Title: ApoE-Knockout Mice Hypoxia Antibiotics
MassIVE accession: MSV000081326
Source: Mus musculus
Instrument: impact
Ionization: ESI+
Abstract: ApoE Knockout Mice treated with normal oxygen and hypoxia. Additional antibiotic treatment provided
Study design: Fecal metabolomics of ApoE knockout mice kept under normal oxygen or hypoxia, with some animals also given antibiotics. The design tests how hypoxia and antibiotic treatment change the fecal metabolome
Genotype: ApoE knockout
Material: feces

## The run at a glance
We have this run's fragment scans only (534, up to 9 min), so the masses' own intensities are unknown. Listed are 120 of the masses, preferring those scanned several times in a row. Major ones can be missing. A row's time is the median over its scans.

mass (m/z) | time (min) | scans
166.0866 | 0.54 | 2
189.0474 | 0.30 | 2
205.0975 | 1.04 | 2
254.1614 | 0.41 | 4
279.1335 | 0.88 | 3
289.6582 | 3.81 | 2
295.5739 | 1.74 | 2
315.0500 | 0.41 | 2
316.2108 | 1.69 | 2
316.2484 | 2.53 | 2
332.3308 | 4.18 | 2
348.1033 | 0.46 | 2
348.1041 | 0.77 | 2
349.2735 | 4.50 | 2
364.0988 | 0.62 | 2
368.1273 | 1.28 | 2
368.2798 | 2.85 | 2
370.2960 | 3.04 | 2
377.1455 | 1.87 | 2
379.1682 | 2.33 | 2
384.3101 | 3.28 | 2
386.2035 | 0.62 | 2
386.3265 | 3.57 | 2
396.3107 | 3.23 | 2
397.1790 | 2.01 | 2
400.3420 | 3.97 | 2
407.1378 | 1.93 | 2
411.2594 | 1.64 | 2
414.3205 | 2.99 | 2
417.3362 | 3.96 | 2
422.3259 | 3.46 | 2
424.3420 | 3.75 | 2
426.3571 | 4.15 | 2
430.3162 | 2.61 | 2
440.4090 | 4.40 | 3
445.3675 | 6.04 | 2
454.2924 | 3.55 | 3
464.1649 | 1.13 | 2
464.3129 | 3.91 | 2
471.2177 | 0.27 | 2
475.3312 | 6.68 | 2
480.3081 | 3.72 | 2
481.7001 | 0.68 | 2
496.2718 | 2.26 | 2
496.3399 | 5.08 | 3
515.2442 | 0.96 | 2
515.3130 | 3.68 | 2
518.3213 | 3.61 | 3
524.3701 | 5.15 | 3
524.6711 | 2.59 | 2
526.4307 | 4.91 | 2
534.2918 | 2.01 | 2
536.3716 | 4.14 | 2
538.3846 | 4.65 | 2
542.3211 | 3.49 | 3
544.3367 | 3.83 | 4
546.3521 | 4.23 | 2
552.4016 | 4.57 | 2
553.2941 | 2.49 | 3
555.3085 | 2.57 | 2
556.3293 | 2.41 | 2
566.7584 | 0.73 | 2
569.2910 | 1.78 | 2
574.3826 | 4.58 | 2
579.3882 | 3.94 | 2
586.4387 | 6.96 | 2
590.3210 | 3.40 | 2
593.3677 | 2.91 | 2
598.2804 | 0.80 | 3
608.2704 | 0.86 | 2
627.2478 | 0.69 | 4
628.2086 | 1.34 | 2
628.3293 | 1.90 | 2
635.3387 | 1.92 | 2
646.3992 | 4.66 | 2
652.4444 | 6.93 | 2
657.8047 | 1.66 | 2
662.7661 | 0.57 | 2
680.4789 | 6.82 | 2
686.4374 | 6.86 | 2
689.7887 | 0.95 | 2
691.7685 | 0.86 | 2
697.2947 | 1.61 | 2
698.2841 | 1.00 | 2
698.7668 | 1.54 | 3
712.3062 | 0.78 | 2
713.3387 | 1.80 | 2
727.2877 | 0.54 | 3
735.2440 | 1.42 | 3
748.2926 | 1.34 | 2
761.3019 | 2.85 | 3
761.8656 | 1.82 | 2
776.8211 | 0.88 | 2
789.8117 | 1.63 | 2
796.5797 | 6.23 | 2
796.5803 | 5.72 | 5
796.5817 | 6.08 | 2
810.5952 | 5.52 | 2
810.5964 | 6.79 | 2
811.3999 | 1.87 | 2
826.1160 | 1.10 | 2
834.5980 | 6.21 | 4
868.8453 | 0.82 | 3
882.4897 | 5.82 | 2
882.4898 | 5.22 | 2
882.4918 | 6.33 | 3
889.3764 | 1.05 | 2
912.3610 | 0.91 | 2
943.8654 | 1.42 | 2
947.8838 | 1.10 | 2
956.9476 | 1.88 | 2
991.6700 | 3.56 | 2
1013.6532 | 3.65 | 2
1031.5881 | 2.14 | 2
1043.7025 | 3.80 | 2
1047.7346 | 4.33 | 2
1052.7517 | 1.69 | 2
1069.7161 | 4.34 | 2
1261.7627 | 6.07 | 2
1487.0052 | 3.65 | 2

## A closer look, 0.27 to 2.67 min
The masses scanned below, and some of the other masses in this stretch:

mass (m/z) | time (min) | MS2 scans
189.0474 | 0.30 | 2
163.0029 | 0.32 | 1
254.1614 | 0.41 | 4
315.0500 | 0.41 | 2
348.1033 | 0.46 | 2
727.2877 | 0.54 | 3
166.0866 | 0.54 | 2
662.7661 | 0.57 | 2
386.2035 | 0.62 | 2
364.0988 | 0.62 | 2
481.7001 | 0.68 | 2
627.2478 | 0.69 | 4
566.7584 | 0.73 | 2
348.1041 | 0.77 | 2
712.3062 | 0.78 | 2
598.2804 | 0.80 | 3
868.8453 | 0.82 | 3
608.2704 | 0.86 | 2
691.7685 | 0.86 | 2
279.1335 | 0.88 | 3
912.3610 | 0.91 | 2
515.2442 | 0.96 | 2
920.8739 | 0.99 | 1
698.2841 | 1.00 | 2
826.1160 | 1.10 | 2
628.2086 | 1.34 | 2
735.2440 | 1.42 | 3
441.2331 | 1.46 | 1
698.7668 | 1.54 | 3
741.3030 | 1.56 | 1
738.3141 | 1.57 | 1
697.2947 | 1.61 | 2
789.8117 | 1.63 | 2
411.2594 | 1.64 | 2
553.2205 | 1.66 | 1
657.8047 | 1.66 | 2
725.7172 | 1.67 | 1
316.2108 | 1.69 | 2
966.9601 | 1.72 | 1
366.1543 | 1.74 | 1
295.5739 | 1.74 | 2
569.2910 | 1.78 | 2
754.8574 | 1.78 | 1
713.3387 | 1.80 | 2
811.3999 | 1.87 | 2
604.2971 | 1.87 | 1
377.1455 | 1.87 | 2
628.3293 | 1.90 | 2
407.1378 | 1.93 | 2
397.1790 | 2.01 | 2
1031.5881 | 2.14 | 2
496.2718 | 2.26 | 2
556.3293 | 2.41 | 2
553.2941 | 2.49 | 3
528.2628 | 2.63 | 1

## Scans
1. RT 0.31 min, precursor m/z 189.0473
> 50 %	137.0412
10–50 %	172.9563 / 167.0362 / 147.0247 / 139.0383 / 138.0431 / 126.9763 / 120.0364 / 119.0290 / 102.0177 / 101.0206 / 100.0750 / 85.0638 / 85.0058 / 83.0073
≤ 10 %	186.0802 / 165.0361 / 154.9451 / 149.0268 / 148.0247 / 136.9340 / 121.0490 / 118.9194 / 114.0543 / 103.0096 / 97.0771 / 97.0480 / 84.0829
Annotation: Unknown.

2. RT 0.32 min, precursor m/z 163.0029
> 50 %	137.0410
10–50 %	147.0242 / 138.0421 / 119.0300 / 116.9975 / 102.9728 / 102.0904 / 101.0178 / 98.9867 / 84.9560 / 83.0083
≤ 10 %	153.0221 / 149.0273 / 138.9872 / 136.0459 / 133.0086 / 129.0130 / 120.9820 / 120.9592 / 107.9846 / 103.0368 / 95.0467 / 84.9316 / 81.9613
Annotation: Losses from the precursor: CH2O2 to 116.9975, CH2O2 + H2O to 98.9867, C6H6 to 84.9560.

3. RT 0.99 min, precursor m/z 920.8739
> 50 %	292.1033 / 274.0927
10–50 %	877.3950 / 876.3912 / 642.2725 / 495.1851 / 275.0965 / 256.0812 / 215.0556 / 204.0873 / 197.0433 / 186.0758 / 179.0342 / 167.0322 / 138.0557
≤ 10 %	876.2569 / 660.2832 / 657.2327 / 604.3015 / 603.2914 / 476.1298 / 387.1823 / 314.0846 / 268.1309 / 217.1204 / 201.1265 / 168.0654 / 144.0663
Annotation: By mass alone: 144.0663 C6H10NO3+, 138.0557 C7H8NO2+.

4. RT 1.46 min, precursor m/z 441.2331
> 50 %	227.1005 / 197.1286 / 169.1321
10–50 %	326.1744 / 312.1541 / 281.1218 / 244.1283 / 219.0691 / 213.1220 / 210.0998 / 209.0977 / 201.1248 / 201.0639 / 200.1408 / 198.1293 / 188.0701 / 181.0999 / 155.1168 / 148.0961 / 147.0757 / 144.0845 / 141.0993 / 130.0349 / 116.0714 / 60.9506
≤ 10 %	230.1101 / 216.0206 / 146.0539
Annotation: Ion formula probably C20H33N4O7+. A better scan would help confirm this. (p = 0.88).
Fragment ions: m/z 326.1744 C18H22N4O2+•; m/z 312.1541 C14H22N3O5+ loss of C6H11NO2; m/z 244.1283 C10H18N3O4+ loss of C10H15NO3; m/z 210.0998 C10H14N2O3+•; m/z 201.1248 C12H15N3+•; m/z 201.0639 C8H11NO5+•; m/z 197.1286 C10H17N2O2+; m/z 188.0701 C11H10NO2+; m/z 148.0961 C6H14NO3+; m/z 147.0757 C5H11N2O3+; m/z 116.0714 C5H10NO2+

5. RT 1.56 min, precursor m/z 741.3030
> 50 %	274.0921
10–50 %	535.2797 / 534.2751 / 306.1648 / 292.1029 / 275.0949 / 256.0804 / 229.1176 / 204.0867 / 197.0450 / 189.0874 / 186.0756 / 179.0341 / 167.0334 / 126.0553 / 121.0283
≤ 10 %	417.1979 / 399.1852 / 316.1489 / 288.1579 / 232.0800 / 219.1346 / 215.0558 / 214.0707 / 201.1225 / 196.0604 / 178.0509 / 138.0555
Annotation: Tentative formulas, best first: C29H49N4O18+ 0.66. The first would be C29H48N4O18 as [M+H]+. Under C29H49N4O18+: peaks explained: 534.2751 C21H44NO14+, 316.1489 C13H22N3O6+, 306.1648 C12H24N3O6+, 292.1029 C11H18NO8+, 274.0921 C11H16NO7+, 256.0804 C11H14NO6+, 229.1176 C10H17N2O4+, 219.1346 C9H19N2O4+, 214.0707 C9H12NO5+, 204.0867 C8H14NO5+, 201.1225 C9H17N2O3+, 196.0604 C9H10NO4+, 189.0874 C7H13N2O4+, 186.0756 C8H12NO4+, 179.0341 C9H7O4+, 167.0334 C8H7O4+, 138.0555 C7H8NO2+, 126.0553 C6H8NO2+, 121.0283 C7H5O2+.

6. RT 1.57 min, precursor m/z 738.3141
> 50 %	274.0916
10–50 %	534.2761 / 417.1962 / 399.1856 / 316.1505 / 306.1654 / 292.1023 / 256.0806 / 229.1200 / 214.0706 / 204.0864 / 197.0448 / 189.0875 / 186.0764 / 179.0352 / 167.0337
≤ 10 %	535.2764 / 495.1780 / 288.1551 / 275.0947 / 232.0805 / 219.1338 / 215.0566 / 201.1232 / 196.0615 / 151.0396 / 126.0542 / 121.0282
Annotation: Unassigned.

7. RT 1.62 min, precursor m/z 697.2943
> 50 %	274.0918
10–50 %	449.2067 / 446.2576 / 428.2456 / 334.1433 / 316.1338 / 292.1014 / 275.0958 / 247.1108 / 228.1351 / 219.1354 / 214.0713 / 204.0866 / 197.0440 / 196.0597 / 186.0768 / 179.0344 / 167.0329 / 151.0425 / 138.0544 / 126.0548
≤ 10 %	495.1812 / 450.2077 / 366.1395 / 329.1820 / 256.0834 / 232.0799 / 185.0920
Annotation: No annotation.

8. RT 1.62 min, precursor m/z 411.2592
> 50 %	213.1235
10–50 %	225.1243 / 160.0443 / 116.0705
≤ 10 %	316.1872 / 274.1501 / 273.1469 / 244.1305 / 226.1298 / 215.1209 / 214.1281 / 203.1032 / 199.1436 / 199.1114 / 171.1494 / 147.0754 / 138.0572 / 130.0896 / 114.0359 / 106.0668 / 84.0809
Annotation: [M+H]+ of C20H34N4O5; a weak lead is CC(C)C(N)C(=O)NC(C(=O)N1CCCC1C(=O)N1CCCC1C(=O)O)C(C)C or something close to it. (p = 0.68). Likely class: Polypeptides.
Fragment ions: m/z 316.1872 C14H26N3O5+ loss of C6H9N; m/z 273.1469 C17H21O3+; m/z 225.1243 C11H17N2O3+ loss of C9H18N2O2; m/z 213.1235 C10H17N2O3+ loss of C10H18N2O2; m/z 203.1032 C8H15N2O4+; m/z 199.1436 C10H19N2O2+; m/z 199.1114 C14H15O+; m/z 171.1494 C9H19N2O+; m/z 147.0754 C5H11N2O3+; m/z 116.0705 C5H10NO2+; m/z 84.0809 C5H10N+

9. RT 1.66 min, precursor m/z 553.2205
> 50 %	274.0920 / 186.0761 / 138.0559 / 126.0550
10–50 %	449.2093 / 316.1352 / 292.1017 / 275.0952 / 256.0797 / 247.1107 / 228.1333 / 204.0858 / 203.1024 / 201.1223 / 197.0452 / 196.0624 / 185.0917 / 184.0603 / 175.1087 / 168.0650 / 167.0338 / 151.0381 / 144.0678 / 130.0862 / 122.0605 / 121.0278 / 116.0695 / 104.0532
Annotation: By mass alone: 130.0862 C6H12NO2+, 126.0550 C6H8NO2+, 122.0605 C7H8NO+.

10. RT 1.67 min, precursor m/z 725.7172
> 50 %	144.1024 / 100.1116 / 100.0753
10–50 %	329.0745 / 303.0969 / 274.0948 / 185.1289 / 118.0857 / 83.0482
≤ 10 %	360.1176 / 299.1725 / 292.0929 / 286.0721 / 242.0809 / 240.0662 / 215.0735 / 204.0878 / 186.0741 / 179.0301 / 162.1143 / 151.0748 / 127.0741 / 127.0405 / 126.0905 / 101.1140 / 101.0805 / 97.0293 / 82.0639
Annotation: By mass alone: 144.1024 C7H14NO2+, 118.0857 C5H12NO2+, 100.1116 C6H14N+.

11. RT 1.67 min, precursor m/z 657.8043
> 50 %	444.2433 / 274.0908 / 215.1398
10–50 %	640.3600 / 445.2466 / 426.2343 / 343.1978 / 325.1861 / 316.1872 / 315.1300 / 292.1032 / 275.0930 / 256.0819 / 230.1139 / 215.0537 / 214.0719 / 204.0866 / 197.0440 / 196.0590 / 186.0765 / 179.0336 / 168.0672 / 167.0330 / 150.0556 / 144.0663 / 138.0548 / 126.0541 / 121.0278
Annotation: By mass alone: 144.0663 C6H10NO3+.

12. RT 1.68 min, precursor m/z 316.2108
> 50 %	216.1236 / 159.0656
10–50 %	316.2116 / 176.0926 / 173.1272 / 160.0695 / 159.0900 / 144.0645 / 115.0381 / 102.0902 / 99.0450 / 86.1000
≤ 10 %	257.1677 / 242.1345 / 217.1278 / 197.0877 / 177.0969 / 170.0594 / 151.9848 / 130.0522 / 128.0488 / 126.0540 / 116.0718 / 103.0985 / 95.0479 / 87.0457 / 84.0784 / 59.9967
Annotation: Composition C16H30NO5+; not identified further. A better scan would help confirm this. (p = 0.93).
Fragment ions: m/z 316.2116 C16H30NO5+ precursor; m/z 216.1236 C10H18NO4+ loss of C6H12O; m/z 176.0926 C7H14NO4+ loss of C9H16O; m/z 159.0656 C7H11O4+ loss of C9H19NO; m/z 144.0645 C6H10NO3+ loss of C10H20O2; m/z 128.0488 C9H6N+; m/z 126.0540 C6H8NO2+ loss of C10H22O3; m/z 115.0381 C5H7O3+; m/z 99.0450 C5H7O2+
Ranked candidates: COC(=O)CCC(=O)OCCN1C(C)(C)CC(O)CC1(C)C as [M+H]+, p=0.12; C=C(CC(=O)OC)OOCCN1C(C)(C)CC(O)CC1(C)C as [M+H]+, p=0.04; Artemether, COC1OC2OC3(C)CCC4C(C)CCC(C1C)C24OO3 as [M+NH4]+, p=0.03; other, p=0.81

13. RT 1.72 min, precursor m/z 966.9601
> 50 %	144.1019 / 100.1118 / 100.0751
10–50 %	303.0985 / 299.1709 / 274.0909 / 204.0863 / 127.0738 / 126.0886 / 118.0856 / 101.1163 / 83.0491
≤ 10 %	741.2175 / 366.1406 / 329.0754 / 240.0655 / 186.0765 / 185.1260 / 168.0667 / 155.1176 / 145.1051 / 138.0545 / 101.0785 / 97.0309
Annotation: By mass alone: 144.1019 C7H14NO2+, 118.0856 C5H12NO2+, 100.1118 C6H14N+.

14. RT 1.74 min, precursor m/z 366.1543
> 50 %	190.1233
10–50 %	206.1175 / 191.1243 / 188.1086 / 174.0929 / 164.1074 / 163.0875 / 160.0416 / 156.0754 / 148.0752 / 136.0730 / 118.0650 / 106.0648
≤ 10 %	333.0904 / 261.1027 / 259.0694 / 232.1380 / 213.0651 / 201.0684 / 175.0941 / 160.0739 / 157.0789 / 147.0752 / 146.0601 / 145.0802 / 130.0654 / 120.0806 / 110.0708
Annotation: Ion formula probably C18H24NO7+. (p = 0.71).
Fragment ions: m/z 206.1175 C12H16NO2+ loss of C6H8O5; m/z 190.1233 C12H16NO+ loss of C6H8O6; m/z 164.1074 C10H14NO+; m/z 148.0752 C9H10NO+; m/z 146.0601 C9H8NO+; m/z 130.0654 C9H8N+; m/z 120.0806 C8H10N+; m/z 118.0650 C8H8N+; m/z 106.0648 C7H8N+
Ranked candidates for C18H23NO7 [M+H]+: CC(C)CC1=CC2C(OC(=O)C3OC(O)(CO)C(O)C3O)=CN=C2C=C1, p=0.10; other, p=0.90

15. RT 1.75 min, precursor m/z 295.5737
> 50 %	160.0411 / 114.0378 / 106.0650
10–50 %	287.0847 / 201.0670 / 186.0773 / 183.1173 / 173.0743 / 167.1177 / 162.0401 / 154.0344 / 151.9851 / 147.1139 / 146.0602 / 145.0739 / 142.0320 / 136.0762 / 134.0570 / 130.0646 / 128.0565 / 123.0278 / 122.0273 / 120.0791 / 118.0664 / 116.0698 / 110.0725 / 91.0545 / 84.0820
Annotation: By mass alone: 91.0545 C7H7+.

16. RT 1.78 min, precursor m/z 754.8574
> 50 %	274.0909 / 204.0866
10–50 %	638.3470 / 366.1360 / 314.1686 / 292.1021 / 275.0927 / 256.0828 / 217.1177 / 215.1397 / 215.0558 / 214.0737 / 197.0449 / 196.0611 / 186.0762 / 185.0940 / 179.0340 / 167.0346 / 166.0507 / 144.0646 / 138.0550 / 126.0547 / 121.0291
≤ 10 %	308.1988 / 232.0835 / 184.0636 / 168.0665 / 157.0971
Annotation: By mass alone: 144.0646 C6H10NO3+, 138.0550 C7H8NO2+.

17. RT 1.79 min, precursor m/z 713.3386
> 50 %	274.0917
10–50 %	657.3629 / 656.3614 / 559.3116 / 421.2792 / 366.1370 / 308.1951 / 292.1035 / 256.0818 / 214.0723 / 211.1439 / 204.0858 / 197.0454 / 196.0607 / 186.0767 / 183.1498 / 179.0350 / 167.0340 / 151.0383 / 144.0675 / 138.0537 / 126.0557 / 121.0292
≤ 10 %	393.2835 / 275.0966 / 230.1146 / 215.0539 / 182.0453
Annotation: By mass alone: 126.0557 C6H8NO2+.

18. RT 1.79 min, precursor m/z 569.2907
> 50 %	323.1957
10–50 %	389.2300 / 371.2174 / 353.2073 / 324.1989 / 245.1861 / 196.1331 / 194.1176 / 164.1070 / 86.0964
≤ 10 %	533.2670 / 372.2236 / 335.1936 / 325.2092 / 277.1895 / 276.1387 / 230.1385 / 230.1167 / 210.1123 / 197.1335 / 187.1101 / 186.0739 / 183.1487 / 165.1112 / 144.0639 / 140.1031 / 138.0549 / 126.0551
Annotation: Losses from the precursor: C6H12O6 to 389.2300, C12H20O10 to 245.1861. By mass alone: 126.0551 C6H8NO2+, 86.0964 C5H12N+.

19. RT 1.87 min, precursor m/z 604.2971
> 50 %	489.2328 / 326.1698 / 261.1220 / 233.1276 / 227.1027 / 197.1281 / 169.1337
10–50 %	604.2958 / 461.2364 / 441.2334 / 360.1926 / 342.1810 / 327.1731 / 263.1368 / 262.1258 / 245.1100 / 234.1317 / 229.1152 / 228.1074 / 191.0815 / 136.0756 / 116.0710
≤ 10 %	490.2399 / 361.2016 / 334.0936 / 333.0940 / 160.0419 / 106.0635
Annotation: Likely beta-casochemotide-1, CC(C)C(NC(=O)C1CCCN1C(=O)C(N)Cc1ccc(O)cc1)C(=O)NC(CCC(=O)O)C(=O)N1CCCC1C(=O)O or a close isomer (C29H41N5O9, [M+H]+). (p = 0.73). Likely class: Polypeptides.
Fragment ions: m/z 604.2958 C29H42N5O9+ precursor; m/z 489.2328 C24H33N4O7+ loss of C5H9NO2; m/z 461.2364 C20H35N3O9+•; m/z 441.2334 C20H33N4O7+ loss of C9H9NO2; m/z 360.1926 C19H26N3O4+; m/z 342.1810 C19H24N3O3+; m/z 334.0936 C16H16NO7+; m/z 333.0940 C12H17N2O9+; m/z 326.1698 C15H24N3O5+; m/z 245.1100 C5H17N4O7+; m/z 233.1276 C13H17N2O2+; m/z 229.1152 C5H17N4O6+; m/z 227.1027 C10H15N2O4+; m/z 197.1281 C10H17N2O2+; m/z 191.0815 C10H11N2O2+; m/z 169.1337 C9H17N2O+; m/z 136.0756 C8H10NO+; m/z 116.0710 C5H10NO2+

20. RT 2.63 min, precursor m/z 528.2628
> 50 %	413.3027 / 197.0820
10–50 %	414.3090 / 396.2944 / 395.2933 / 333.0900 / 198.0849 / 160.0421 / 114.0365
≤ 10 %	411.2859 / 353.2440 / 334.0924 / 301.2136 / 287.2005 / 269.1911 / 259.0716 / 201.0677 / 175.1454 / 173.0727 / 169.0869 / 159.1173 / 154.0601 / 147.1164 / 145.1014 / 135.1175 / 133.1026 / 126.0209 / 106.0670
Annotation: By mass alone: 159.1173 C12H15+, 154.0601 C6H8N3O2+, 147.1164 C11H15+, 145.1014 C11H13+, 135.1175 C10H15+.

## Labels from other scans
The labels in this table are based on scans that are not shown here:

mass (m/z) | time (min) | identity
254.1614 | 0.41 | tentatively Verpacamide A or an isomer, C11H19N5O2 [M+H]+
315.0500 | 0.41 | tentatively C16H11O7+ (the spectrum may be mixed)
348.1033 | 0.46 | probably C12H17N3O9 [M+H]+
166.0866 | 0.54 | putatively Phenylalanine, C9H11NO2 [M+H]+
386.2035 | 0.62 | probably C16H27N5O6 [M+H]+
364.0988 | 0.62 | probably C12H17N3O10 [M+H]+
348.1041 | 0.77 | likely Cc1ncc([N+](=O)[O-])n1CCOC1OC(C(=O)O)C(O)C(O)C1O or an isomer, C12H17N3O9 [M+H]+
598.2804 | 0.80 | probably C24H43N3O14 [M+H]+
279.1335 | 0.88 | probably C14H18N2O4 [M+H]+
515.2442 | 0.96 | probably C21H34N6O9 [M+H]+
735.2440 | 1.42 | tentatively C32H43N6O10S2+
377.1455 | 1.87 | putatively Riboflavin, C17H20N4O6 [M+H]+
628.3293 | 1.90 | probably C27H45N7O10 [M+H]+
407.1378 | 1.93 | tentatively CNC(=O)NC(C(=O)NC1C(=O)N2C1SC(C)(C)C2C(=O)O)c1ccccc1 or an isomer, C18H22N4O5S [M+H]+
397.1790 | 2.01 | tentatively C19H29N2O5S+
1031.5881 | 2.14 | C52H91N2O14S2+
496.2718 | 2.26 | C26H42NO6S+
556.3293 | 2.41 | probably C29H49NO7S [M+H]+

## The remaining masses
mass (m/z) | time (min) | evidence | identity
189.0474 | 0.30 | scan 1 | no label
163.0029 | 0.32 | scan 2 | no label
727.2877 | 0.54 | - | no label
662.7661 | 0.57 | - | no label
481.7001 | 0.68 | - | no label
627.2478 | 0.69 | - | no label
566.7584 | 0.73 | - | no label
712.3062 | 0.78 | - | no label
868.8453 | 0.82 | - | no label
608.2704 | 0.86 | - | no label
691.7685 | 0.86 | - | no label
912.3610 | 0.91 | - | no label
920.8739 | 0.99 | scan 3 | no label
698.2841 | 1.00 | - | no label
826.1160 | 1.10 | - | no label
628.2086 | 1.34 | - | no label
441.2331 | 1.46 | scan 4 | tentatively C20H33N4O7+
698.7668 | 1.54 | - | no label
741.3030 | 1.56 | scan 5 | no label
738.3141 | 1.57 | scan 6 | no label
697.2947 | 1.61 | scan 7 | no label
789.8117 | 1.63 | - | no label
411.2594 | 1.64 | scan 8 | tentatively CC(C)C(N)C(=O)NC(C(=O)N1CCCC1C(=O)N1CCCC1C(=O)O)C(C)C or an isomer, C20H34N4O5 [M+H]+
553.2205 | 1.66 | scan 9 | no label
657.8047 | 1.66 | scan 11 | no label
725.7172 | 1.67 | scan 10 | no label
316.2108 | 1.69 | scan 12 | probably C16H30NO5+
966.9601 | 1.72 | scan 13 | no label
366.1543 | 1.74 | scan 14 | tentatively C18H24NO7+
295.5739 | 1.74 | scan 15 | no label
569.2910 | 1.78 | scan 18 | no label
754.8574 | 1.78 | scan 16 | no label
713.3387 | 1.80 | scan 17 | no label
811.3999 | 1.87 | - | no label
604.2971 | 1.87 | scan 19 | likely beta-casochemotide-1 or an isomer, C29H41N5O9 [M+H]+
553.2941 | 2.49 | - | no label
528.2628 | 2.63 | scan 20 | no label